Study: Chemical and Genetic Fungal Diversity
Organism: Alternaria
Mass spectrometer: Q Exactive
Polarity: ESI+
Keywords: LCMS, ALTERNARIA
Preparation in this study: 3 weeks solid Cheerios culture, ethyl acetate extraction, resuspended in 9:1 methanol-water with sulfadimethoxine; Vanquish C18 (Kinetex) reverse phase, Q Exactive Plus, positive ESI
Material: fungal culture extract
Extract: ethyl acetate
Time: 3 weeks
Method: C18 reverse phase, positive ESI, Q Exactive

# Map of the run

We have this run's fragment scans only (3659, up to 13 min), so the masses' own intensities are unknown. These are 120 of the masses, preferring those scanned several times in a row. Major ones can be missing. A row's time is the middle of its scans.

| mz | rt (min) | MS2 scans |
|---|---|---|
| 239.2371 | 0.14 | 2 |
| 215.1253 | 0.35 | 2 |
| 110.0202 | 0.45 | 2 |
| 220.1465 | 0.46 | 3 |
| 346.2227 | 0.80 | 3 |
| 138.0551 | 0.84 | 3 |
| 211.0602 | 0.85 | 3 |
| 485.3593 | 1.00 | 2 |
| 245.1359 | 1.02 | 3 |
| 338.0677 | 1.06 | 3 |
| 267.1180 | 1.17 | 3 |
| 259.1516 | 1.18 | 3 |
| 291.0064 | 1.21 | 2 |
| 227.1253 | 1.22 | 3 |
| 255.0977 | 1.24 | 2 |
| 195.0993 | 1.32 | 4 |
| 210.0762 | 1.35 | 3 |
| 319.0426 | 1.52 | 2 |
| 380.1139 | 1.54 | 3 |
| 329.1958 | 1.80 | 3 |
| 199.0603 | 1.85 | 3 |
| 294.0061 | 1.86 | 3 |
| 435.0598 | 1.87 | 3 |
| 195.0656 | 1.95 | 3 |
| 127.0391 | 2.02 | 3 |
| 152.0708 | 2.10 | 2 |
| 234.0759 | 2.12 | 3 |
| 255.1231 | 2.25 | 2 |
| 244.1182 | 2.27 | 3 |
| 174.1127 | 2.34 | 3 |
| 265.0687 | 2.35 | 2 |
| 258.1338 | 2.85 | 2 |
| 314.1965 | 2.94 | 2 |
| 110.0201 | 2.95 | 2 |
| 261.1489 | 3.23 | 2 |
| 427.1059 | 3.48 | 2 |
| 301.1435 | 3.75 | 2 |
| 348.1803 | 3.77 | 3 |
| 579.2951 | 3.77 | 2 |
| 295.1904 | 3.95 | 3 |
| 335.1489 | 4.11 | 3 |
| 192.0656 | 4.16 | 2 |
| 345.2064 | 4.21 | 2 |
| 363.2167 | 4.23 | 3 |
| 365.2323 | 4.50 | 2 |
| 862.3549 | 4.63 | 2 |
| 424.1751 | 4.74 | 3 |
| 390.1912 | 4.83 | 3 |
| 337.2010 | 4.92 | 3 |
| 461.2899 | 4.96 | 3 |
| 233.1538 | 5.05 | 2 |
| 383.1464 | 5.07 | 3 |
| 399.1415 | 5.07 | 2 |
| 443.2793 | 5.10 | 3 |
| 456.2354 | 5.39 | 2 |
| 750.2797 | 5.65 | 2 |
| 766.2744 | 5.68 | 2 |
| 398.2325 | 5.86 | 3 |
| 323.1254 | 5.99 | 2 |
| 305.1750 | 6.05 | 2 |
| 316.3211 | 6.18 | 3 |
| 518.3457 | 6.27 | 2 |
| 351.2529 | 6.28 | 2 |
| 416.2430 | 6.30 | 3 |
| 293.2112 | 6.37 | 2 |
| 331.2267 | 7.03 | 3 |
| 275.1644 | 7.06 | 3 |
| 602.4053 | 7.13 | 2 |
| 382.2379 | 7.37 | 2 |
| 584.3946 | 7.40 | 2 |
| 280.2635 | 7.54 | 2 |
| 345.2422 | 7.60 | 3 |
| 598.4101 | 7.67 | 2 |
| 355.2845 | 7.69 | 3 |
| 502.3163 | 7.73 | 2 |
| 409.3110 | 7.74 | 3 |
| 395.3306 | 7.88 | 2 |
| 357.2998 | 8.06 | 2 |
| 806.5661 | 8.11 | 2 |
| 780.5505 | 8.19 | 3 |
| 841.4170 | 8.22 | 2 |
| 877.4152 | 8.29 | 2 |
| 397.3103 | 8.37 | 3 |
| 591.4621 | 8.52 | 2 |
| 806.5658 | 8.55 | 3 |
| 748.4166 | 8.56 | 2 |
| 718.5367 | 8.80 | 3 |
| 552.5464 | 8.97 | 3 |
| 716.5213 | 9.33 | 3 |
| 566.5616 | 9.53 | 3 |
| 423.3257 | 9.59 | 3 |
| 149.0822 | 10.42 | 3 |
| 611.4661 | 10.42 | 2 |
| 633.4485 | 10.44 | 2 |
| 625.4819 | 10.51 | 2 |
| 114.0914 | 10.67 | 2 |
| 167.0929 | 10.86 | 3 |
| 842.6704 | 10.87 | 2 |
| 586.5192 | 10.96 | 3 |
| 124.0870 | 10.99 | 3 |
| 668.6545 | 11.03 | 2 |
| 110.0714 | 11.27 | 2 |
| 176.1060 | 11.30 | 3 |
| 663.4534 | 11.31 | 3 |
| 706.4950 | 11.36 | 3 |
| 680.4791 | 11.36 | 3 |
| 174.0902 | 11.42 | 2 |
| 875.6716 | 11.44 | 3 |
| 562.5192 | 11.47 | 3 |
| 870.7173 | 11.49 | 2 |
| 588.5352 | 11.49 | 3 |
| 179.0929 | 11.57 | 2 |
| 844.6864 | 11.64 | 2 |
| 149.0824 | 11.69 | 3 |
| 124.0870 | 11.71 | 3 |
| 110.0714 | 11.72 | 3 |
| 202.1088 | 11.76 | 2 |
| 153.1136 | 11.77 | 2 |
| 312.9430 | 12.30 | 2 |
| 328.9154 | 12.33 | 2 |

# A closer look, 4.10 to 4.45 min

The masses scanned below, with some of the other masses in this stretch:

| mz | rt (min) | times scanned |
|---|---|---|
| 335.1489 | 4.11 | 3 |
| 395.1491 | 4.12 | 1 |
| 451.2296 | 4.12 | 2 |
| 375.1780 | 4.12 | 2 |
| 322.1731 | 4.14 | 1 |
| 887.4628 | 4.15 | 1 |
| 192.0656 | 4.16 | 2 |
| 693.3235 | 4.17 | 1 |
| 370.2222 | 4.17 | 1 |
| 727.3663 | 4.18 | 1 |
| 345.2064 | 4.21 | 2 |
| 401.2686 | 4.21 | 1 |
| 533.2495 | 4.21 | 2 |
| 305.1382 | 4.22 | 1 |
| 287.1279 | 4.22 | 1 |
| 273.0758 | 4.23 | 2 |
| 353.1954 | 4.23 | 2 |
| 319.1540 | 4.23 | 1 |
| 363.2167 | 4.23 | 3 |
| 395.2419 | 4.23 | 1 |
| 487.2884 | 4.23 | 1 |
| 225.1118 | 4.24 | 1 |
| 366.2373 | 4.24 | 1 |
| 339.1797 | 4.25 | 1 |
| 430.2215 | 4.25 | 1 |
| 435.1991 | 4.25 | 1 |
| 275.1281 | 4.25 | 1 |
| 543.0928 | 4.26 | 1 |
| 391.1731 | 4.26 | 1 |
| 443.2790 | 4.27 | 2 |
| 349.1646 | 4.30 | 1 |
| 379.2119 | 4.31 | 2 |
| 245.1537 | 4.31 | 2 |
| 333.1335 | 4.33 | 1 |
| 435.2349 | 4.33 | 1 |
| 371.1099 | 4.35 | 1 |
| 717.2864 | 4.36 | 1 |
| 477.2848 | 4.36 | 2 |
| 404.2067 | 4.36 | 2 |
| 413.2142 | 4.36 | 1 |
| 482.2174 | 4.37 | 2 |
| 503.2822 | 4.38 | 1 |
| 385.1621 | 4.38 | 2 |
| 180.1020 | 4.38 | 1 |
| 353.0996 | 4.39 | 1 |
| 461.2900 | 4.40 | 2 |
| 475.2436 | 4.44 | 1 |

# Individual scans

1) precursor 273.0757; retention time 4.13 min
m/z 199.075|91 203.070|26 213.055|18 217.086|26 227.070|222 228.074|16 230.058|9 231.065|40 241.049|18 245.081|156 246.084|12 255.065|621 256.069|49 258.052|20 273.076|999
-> The ion is C15H13O5+. Estimated probability 1.00.
Assigned peaks: 273.076 precursor | 255.065 C15H11O4+ (loss of H2O) | 245.081 C14H13O4+ (loss of CO) | 231.065 C13H11O4+ (loss of C2H2O) | 227.070 C14H11O3+ (loss of CH2O2) | 217.086 C13H13O3+ (loss of C2O2) | 203.070 C12H11O3+ (loss of C3H2O2) | 199.075 C13H11O2+ (loss of C2H2O3)

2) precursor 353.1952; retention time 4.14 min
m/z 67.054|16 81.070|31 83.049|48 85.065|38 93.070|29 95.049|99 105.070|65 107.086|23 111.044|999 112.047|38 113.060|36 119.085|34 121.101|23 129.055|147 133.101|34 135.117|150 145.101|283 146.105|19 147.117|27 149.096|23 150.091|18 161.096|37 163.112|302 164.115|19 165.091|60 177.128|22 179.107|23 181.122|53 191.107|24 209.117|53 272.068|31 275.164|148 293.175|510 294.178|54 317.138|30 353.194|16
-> Tentative composition C19H29O6+. This scan alone may not settle the call. Estimated probability 0.73.
Assigned peaks: 353.194 precursor | 293.175 C17H25O4+ (loss of C2H4O2) | 275.164 C17H23O3+ (loss of C2H6O3) | 209.117 C12H17O3+ (loss of C7H12O3) | 181.122 C11H17O2+ (loss of C8H12O4) | 165.091 C10H13O2+ (loss of C9H16O4) | 163.112 C11H15O+ (loss of C8H14O5) | 145.101 C11H13+ | 135.117 C10H15+ | 129.055 C6H9O3+ | 111.044 C6H7O2+ | 105.070 C8H9+ | 95.049 C6H7O+ | 83.049 C5H7O+

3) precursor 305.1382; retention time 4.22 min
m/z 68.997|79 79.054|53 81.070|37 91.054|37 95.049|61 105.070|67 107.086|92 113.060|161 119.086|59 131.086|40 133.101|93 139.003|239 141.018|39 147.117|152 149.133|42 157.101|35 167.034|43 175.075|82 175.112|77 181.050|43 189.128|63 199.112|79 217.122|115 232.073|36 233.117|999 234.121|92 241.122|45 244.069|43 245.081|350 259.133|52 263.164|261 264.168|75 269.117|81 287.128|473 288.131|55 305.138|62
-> The ion is C17H21O5+. Estimated probability 0.99.
Assigned peaks: 305.138 precursor | 287.128 C17H19O4+ (loss of H2O) | 269.117 C17H17O3+ (loss of 2 H2O) | 259.133 C16H19O3+ (loss of CH2O2) | 245.081 C14H13O4+ (loss of C3H8O) | 241.122 C16H17O2+ (loss of CH2O2 + H2O) | 233.117 C14H17O3+ (loss of C3H4O2) | 217.122 C14H17O2+ (loss of C3H4O3) | 199.112 C14H15O+ (loss of C3H6O4) | 189.128 C13H17O+ (loss of C4H4O4) | 181.050 C9H9O4+ (loss of C8H12O) | 175.112 C12H15O+ (loss of C5H6O4) | 175.075 C11H11O2+ (loss of C6H10O3) | 167.034 C8H7O4+ (loss of C9H14O) | 149.133 C11H17+ (loss of C6H4O5) | 147.117 C11H15+ (loss of C6H6O5) | 133.101 C10H13+ (loss of C7H8O5) | 131.086 C10H11+ (loss of C7H10O5) | 119.086 C9H11+ (loss of C8H10O5) | 113.060 C6H9O2+ (loss of C11H12O3) | 107.086 C8H11+ (loss of C9H10O5) | 105.070 C8H9+ | 95.049 C6H7O+ | 79.054 C6H7+ | 68.997 C3HO2+

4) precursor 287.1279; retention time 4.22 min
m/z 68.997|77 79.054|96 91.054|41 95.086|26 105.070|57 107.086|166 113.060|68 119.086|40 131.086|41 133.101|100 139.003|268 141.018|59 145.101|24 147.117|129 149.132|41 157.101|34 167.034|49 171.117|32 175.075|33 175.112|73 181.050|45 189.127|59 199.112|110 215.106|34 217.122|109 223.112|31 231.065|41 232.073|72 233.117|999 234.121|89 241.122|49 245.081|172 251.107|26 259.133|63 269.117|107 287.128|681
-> The ion is C17H19O4+. Estimated probability 0.99.
Assigned peaks: 287.128 precursor | 269.117 C17H17O3+ (loss of H2O) | 259.133 C16H19O3+ (loss of CO) | 245.081 C14H13O4+ (loss of C3H6) | 241.122 C16H17O2+ (loss of CH2O2) | 233.117 C14H17O3+ (loss of C3H2O) | 231.065 C13H11O4+ (loss of C4H8) | 217.122 C14H17O2+ (loss of C3H2O2) | 199.112 C14H15O+ (loss of C3H4O3) | 189.127 C13H17O+ (loss of C4H2O3) | 181.050 C9H9O4+ (loss of C8H10) | 175.112 C12H15O+ (loss of C5H4O3) | 167.034 C8H7O4+ (loss of C9H12) | 147.117 C11H15+ (loss of C6H4O4) | 141.018 C6H5O4+ (loss of C11H14) | 133.101 C10H13+ (loss of C7H6O4) | 131.086 C10H11+ (loss of C7H8O4) | 119.086 C9H11+ (loss of C8H8O4) | 113.060 C6H9O2+ (loss of C11H10O2) | 107.086 C8H11+ (loss of C9H8O4) | 105.070 C8H9+ (loss of C9H10O4) | 91.054 C7H7+ (loss of C10H12O4) | 79.054 C6H7+ | 68.997 C3HO2+

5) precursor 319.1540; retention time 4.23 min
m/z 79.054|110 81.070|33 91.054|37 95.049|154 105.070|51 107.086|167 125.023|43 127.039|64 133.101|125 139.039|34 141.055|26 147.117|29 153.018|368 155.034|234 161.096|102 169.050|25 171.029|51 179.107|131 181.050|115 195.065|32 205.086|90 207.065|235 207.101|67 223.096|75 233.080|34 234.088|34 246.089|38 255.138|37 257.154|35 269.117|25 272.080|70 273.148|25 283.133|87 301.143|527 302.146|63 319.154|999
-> The ion is C18H23O5+. Estimated probability 1.00.
Assigned peaks: 319.154 precursor | 301.143 C18H21O4+ (loss of H2O) | 283.133 C18H19O3+ (loss of 2 H2O) | 273.148 C17H21O3+ (loss of CH2O2) | 269.117 C17H17O3+ | 257.154 C17H21O2+ (loss of CH2O3) | 255.138 C17H19O2+ (loss of CH2O2 + H2O) | 223.096 C12H15O4+ (loss of C6H8O) | 207.101 C12H15O3+ (loss of C6H8O2) | 207.065 C11H11O4+ (loss of C7H12O) | 205.086 C12H13O3+ (loss of C6H10O2) | 195.065 C10H11O4+ (loss of C8H12O) | 181.050 C9H9O4+ (loss of C9H14O) | 179.107 C11H15O2+ (loss of C7H8O3) | 171.029 C7H7O5+ (loss of C11H16) | 169.050 C8H9O4+ (loss of C10H14O) | 161.096 C11H13O+ (loss of C7H10O4) | 155.034 C7H7O4+ (loss of C11H16O) | 153.018 C7H5O4+ (loss of C11H18O) | 147.117 C11H15+ (loss of C7H8O5) | 141.055 C7H9O3+ (loss of C11H14O2) | 139.039 C7H7O3+ (loss of C11H16O2) | 133.101 C10H13+ (loss of C8H10O5) | 127.039 C6H7O3+ (loss of C12H16O2) | 125.023 C6H5O3+ (loss of C12H18O2) | 107.086 C8H11+ | 105.070 C8H9+ | 95.049 C6H7O+ | 91.054 C7H7+ | 81.070 C6H9+ | 79.054 C6H7+

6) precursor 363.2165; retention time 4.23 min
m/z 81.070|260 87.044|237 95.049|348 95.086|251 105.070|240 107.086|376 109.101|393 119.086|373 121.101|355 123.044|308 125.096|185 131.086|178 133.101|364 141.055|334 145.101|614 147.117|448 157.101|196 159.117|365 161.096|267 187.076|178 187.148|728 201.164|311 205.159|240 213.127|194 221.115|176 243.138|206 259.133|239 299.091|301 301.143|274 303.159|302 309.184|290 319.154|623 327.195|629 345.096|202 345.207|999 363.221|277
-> The ion is C21H31O5+. Estimated probability 1.00.
Assigned peaks: 363.221 precursor | 345.207 C21H29O4+ (loss of H2O) | 327.195 C21H27O3+ (loss of 2 H2O) | 319.154 C18H23O5+ (loss of C3H8) | 309.184 C21H25O2+ (loss of 3 H2O) | 303.159 C18H23O4+ (loss of C3H8O) | 301.143 C18H21O4+ | 259.133 C16H19O3+ (loss of C5H12O2) | 243.138 C16H19O2+ (loss of C5H12O3) | 213.127 C15H17O+ (loss of C6H14O4) | 205.159 C14H21O+ (loss of C7H10O4) | 201.164 C15H21+ (loss of C6H10O5) | 187.148 C14H19+ (loss of C7H12O5) | 187.076 C12H11O2+ (loss of C9H20O3) | 161.096 C11H13O+ | 159.117 C12H15+ | 157.101 C12H13+ | 147.117 C11H15+ | 145.101 C11H13+ | 141.055 C7H9O3+ | 133.101 C10H13+ | 131.086 C10H11+ | 125.096 C8H13O+ | 123.044 C7H7O2+ | 121.101 C9H13+ | 119.086 C9H11+ | 109.101 C8H13+ | 107.086 C8H11+ | 105.070 C8H9+ | 95.086 C7H11+ | 95.049 C6H7O+ | 87.044 C4H7O2+ | 81.070 C6H9+

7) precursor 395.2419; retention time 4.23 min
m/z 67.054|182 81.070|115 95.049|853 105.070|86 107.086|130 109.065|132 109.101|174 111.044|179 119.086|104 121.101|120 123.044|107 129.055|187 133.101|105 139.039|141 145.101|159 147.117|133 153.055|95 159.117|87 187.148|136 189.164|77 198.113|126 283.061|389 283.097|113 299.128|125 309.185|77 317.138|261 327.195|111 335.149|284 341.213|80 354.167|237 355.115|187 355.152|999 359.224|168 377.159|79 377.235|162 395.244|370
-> Ion C22H35O6+, likely [M+H]+ of C22H34O6; structure open. This scan alone may not settle the call. Estimated probability 0.82.
Structure candidates for C22H34O6 [M+H]+, most likely first: Guignardone W, COC1CC(O)C2=C(CC3C(C(C)=CCC(O)C(C)(C)O)CCC3(C)O2)C1=O (0.17) | other (0.83)
Assigned peaks: 395.244 precursor | 327.195 C21H27O3+ | 309.185 C21H25O2+ | 189.164 C14H21+ | 187.148 C14H19+ | 159.117 C12H15+ | 153.055 C8H9O3+ | 147.117 C11H15+ | 145.101 C11H13+ | 139.039 C7H7O3+ | 133.101 C10H13+ | 129.055 C6H9O3+ | 123.044 C7H7O2+ | 121.101 C9H13+ | 119.086 C9H11+ | 111.044 C6H7O2+ | 109.101 C8H13+ | 109.065 C7H9O+ | 107.086 C8H11+ | 105.070 C8H9+ | 95.049 C6H7O+ | 81.070 C6H9+ | 67.054 C5H7+

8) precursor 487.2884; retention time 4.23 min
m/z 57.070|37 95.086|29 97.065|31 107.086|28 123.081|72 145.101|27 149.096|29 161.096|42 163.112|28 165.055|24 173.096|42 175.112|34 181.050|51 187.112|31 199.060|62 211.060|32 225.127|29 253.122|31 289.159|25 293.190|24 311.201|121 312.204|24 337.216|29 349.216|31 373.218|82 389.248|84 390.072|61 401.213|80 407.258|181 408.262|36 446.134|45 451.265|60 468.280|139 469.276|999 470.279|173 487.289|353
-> By mass alone: 123.081 C8H11O+. Tentative formulas, best first: C29H43O4S+, score 0.11. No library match.

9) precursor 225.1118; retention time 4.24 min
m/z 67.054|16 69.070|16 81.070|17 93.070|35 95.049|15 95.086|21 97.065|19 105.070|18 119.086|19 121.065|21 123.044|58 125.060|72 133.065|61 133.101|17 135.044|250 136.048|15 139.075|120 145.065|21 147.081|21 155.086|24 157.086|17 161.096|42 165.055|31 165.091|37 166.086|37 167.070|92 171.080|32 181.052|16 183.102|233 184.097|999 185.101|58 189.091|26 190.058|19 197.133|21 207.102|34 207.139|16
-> Ion C12H17O4+, likely [M+H]+ of C12H16O4; structure open.

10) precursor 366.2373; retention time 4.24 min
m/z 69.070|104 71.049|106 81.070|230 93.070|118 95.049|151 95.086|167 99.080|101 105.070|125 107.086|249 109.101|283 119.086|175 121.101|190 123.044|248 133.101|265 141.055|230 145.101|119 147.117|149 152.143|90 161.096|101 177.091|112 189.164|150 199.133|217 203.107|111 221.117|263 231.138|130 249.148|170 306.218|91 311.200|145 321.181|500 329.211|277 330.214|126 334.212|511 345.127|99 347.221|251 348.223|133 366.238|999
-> By mass alone: 152.143 C10H18N+, 147.117 C11H15+, 145.101 C11H13+, 141.055 C7H9O3+, 133.101 C10H13+, 123.044 C7H7O2+, 121.101 C9H13+, 119.086 C9H11+, 109.101 C8H13+, 107.086 C8H11+, 105.070 C8H9+, 99.080 C6H11O+, 95.086 C7H11+, 95.049 C6H7O+, 93.070 C7H9+, 81.070 C6H9+, 71.049 C4H7O+, 69.070 C5H9+. Formula: undetermined. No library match.

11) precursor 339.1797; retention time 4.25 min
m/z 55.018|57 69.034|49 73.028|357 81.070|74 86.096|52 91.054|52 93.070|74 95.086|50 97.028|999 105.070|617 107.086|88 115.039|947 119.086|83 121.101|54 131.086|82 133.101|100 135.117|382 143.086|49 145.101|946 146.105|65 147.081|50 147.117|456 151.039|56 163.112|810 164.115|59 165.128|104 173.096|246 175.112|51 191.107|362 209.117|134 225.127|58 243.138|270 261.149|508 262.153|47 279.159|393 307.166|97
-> The ion is C18H27O6+. Estimated probability 0.94.
Assigned peaks: 279.159 C16H23O4+ (loss of C2H4O2) | 261.149 C16H21O3+ (loss of C2H6O3) | 243.138 C16H19O2+ | 225.127 C16H17O+ | 209.117 C12H17O3+ (loss of C6H10O3) | 191.107 C12H15O2+ (loss of C6H12O4) | 175.112 C12H15O+ (loss of C6H12O5) | 173.096 C12H13O+ (loss of C6H14O5) | 165.128 C11H17O+ (loss of C7H10O5) | 163.112 C11H15O+ (loss of C7H12O5) | 151.039 C8H7O3+ (loss of C10H20O3) | 147.117 C11H15+ (loss of C7H12O6) | 147.081 C10H11O+ (loss of C8H16O5) | 145.101 C11H13+ (loss of C7H14O6) | 143.086 C11H11+ (loss of C7H16O6) | 135.117 C10H15+ | 133.101 C10H13+ | 131.086 C10H11+ | 121.101 C9H13+ | 119.086 C9H11+ | 115.039 C5H7O3+ | 107.086 C8H11+ | 105.070 C8H9+ | 97.028 C5H5O2+ | 95.086 C7H11+ | 93.070 C7H9+ | 91.054 C7H7+ | 81.070 C6H9+ | 73.028 C3H5O2+ | 69.034 C4H5O+ | 55.018 C3H3O+

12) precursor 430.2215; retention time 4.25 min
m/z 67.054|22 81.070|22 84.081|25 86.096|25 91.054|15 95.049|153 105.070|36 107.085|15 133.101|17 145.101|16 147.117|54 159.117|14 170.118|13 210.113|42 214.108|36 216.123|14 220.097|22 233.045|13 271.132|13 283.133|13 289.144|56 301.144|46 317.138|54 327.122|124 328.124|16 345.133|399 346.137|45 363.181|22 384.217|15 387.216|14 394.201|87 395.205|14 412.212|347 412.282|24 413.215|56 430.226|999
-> Precursor loses H2O to 412.212, 2 H2O to 394.201. Tentative formulas, best first: C24H32NO6+, score 0.89. If right, neutral C24H31NO6, [M+H]+. Under C24H32NO6+: assigned product ions: 412.212 C24H30NO5+, 394.201 C24H28NO4+, 363.181 C20H27O6+, 345.133 C19H21O6+, 327.122 C19H19O5+, 317.138 C18H21O5+, 301.144 C18H21O4+, 289.144 C17H21O4+, 220.097 C12H14NO3+, 214.108 C10H16NO4+, 210.113 C11H16NO3+, 147.117 C11H15+, 145.101 C11H13+, 133.101 C10H13+, 105.070 C8H9+, 95.049 C6H7O+, 86.096 C5H12N+, 84.081 C5H10N+, 81.070 C6H9+, 67.054 C5H7+. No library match.

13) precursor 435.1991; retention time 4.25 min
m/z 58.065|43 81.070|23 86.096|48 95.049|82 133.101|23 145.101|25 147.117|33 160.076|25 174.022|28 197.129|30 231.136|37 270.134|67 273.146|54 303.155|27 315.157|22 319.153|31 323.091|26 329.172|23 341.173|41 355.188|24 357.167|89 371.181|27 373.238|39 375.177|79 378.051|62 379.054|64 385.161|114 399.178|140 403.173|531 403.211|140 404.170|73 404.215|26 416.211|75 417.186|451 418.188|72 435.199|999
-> Ion C21H32NaO8+, likely [M+Na]+ of C21H32O8; structure open. Estimated probability 0.80.
Assigned peaks: 435.199 precursor | 403.173 C20H28NaO7+ (loss of CH4O) | 375.177 C19H28NaO6+ (loss of C2H4O2) | 357.167 C19H26NaO5+ (loss of C2H6O3) | 355.188 C20H28NaO4+ (loss of CH4O4) | 341.173 C19H26NaO4+ (loss of C2H6O4) | 329.172 C18H26NaO4+ (loss of C3H6O4) | 319.153 C18H23O5+ | 315.157 C17H24NaO4+ (loss of C4H8O4) | 273.146 C15H22NaO3+ (loss of C6H10O5) | 231.136 C13H20NaO2+ | 147.117 C11H15+ | 145.101 C11H13+ | 133.101 C10H13+ | 95.049 C6H7O+ | 81.070 C6H9+

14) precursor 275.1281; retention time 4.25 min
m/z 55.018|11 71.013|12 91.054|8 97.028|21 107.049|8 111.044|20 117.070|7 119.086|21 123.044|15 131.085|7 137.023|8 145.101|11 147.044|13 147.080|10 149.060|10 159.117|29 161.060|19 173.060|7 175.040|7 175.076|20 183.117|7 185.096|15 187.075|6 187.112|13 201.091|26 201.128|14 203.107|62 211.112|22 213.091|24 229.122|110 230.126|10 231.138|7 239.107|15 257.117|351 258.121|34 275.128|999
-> Ion C16H19O4+, likely [M+H]+ of C16H18O4; structure open. Estimated probability 0.84.
Assigned peaks: 275.128 precursor | 257.117 C16H17O3+ (loss of H2O) | 239.107 C16H15O2+ (loss of 2 H2O) | 229.122 C15H17O2+ (loss of CH2O2) | 213.091 C14H13O2+ (loss of C2H6O2) | 211.112 C15H15O+ (loss of CH2O2 + H2O) | 203.107 C13H15O2+ (loss of C3H4O2) | 201.128 C14H17O+ (loss of C2H2O3) | 201.091 C13H13O2+ (loss of C3H6O2) | 185.096 C13H13O+ (loss of C3H6O3) | 175.076 C11H11O2+ (loss of C5H8O2) | 161.060 C10H9O2+ (loss of C6H10O2) | 159.117 C12H15+ (loss of C4H4O4) | 123.044 C7H7O2+ (loss of C9H12O2) | 119.086 C9H11+ (loss of C7H8O4) | 111.044 C6H7O2+ (loss of C10H12O2) | 97.028 C5H5O2+ (loss of C11H14O2)

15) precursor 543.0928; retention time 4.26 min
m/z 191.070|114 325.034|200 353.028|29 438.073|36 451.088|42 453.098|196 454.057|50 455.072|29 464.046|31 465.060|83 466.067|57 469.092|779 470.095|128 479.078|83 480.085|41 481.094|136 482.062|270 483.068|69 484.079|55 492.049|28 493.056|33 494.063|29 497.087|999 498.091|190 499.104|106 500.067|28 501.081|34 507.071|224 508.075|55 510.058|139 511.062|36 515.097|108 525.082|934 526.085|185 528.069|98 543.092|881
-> Ion C29H19O11+, likely [M+H]+ of C29H18O11; structure open. Estimated probability 0.87.
Assigned peaks: 543.092 precursor | 525.082 C29H17O10+ (loss of H2O) | 515.097 C28H19O10+ (loss of CO) | 507.071 C29H15O9+ (loss of 2 H2O) | 499.104 C28H19O9+ (loss of CO2) | 497.087 C28H17O9+ (loss of CH2O2) | 469.092 C27H17O8+ (loss of C2H2O3) | 453.098 C27H17O7+ (loss of C2H2O4) | 325.034 C17H9O7+

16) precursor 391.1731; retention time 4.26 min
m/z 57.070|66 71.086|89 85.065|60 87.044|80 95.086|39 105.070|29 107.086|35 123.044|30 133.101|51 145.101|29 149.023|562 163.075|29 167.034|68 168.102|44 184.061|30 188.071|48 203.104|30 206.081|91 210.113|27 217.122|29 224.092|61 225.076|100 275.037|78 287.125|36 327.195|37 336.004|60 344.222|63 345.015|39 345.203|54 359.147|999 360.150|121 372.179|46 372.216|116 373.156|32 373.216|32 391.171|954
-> Ion C19H28NaO7+, likely [M+Na]+ of C19H28O7; structure open. This scan alone may not settle the call. Estimated probability 0.92.
Assigned peaks: 391.171 precursor | 359.147 C18H24NaO6+ (loss of CH4O) | 225.076 C11H13O5+ (loss of C8H15NaO2) | 167.034 C8H7O4+ | 149.023 C8H5O3+ | 133.101 C10H13+ | 87.044 C4H7O2+ | 85.065 C5H9O+ | 71.086 C5H11+ | 57.070 C4H9+

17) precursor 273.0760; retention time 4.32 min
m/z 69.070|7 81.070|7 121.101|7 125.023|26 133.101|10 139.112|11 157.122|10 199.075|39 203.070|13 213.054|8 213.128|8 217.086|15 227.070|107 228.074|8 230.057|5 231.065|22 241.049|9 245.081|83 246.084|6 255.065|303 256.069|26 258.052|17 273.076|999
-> The ion is C15H13O5+. Estimated probability 1.00.
Assigned peaks: 273.076 precursor | 255.065 C15H11O4+ (loss of H2O) | 245.081 C14H13O4+ (loss of CO) | 231.065 C13H11O4+ (loss of C2H2O) | 227.070 C14H11O3+ (loss of CH2O2) | 217.086 C13H13O3+ (loss of C2O2) | 203.070 C12H11O3+ (loss of C3H2O2) | 199.075 C13H11O2+ (loss of C2H2O3) | 125.023 C6H5O3+ (loss of C9H8O2)

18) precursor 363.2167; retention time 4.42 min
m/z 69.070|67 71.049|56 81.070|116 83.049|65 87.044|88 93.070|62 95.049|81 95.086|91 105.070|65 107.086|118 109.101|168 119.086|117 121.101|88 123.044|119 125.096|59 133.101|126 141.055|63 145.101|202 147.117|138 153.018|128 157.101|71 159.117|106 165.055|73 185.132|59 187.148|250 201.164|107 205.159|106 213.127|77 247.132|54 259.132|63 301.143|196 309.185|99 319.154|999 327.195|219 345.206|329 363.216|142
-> The ion is C21H31O5+. Estimated probability 1.00.
Assigned peaks: 363.216 precursor | 345.206 C21H29O4+ (loss of H2O) | 327.195 C21H27O3+ (loss of 2 H2O) | 319.154 C18H23O5+ (loss of C3H8) | 309.185 C21H25O2+ (loss of 3 H2O) | 301.143 C18H21O4+ | 259.132 C16H19O3+ (loss of C5H12O2) | 247.132 C15H19O3+ (loss of C6H12O2) | 213.127 C15H17O+ (loss of C6H14O4) | 205.159 C14H21O+ (loss of C7H10O4) | 201.164 C15H21+ (loss of C6H10O5) | 187.148 C14H19+ (loss of C7H12O5) | 185.132 C14H17+ (loss of C7H14O5) | 165.055 C9H9O3+ (loss of C12H22O2) | 159.117 C12H15+ | 157.101 C12H13+ | 153.018 C7H5O4+ | 147.117 C11H15+ | 145.101 C11H13+ | 141.055 C7H9O3+ | 133.101 C10H13+ | 125.096 C8H13O+ | 123.044 C7H7O2+ | 121.101 C9H13+ | 119.086 C9H11+ | 109.101 C8H13+ | 107.086 C8H11+ | 105.070 C8H9+ | 95.086 C7H11+ | 95.049 C6H7O+ | 93.070 C7H9+ | 87.044 C4H7O2+ | 83.049 C5H7O+ | 81.070 C6H9+ | 71.049 C4H7O+ | 69.070 C5H9+

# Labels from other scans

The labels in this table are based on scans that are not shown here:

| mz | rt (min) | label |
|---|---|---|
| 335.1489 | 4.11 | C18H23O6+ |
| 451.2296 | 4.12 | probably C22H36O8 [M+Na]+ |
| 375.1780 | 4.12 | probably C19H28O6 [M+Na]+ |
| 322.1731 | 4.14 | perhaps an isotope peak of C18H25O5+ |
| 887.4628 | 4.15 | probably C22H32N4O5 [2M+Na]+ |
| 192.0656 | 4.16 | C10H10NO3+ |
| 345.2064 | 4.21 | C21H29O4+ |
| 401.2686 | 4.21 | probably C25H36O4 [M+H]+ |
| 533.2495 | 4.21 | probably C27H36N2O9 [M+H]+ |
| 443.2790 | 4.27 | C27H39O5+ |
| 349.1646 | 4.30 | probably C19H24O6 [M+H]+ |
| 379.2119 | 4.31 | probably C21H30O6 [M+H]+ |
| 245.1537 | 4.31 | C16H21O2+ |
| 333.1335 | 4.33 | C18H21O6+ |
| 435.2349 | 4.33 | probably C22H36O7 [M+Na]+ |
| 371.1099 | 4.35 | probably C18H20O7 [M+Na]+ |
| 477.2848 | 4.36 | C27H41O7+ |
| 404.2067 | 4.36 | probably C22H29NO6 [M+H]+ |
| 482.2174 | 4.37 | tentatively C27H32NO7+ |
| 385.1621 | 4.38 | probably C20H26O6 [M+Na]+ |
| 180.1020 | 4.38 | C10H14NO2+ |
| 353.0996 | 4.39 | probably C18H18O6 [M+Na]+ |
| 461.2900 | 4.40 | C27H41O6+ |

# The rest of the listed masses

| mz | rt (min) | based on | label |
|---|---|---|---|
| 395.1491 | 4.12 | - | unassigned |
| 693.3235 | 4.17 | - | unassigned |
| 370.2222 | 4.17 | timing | probably [M+NH4]+ of the molecule that gives 375.1780 (C19H28O6) |
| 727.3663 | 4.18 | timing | probably [2M+Na]+ of the molecule that gives 375.1780 (C19H28O6) |
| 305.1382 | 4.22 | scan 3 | C17H21O5+ |
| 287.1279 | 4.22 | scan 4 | C17H19O4+ |
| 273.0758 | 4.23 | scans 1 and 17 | C15H13O5+ |
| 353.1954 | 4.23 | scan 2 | tentatively C19H29O6+ |
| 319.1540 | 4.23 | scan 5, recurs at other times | C18H23O5+ (perhaps background, or a peak's tail) |
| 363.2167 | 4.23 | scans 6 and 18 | C21H31O5+ |
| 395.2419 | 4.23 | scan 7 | probably C22H34O6 [M+H]+ |
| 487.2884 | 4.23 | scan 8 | unassigned |
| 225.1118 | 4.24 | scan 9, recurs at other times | probably C12H16O4 [M+H]+ (perhaps background, or a peak's tail) |
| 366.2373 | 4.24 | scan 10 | unassigned |
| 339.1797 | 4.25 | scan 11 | C18H27O6+ |
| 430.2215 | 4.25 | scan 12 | unassigned |
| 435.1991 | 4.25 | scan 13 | probably C21H32O8 [M+Na]+ |
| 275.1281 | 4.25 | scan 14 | probably C16H18O4 [M+H]+ |
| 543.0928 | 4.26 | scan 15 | probably C29H18O11 [M+H]+ |
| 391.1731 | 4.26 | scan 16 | probably C19H28O7 [M+Na]+ |
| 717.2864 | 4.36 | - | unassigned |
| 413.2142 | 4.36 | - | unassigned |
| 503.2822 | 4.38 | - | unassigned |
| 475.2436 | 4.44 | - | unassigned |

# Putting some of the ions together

- At 4.12 min, 3 masses probably come from one molecule, C19H28O6: 375.1780 [M+Na]+, 370.2222 [M+NH4]+ and 727.3663 [2M+Na]+.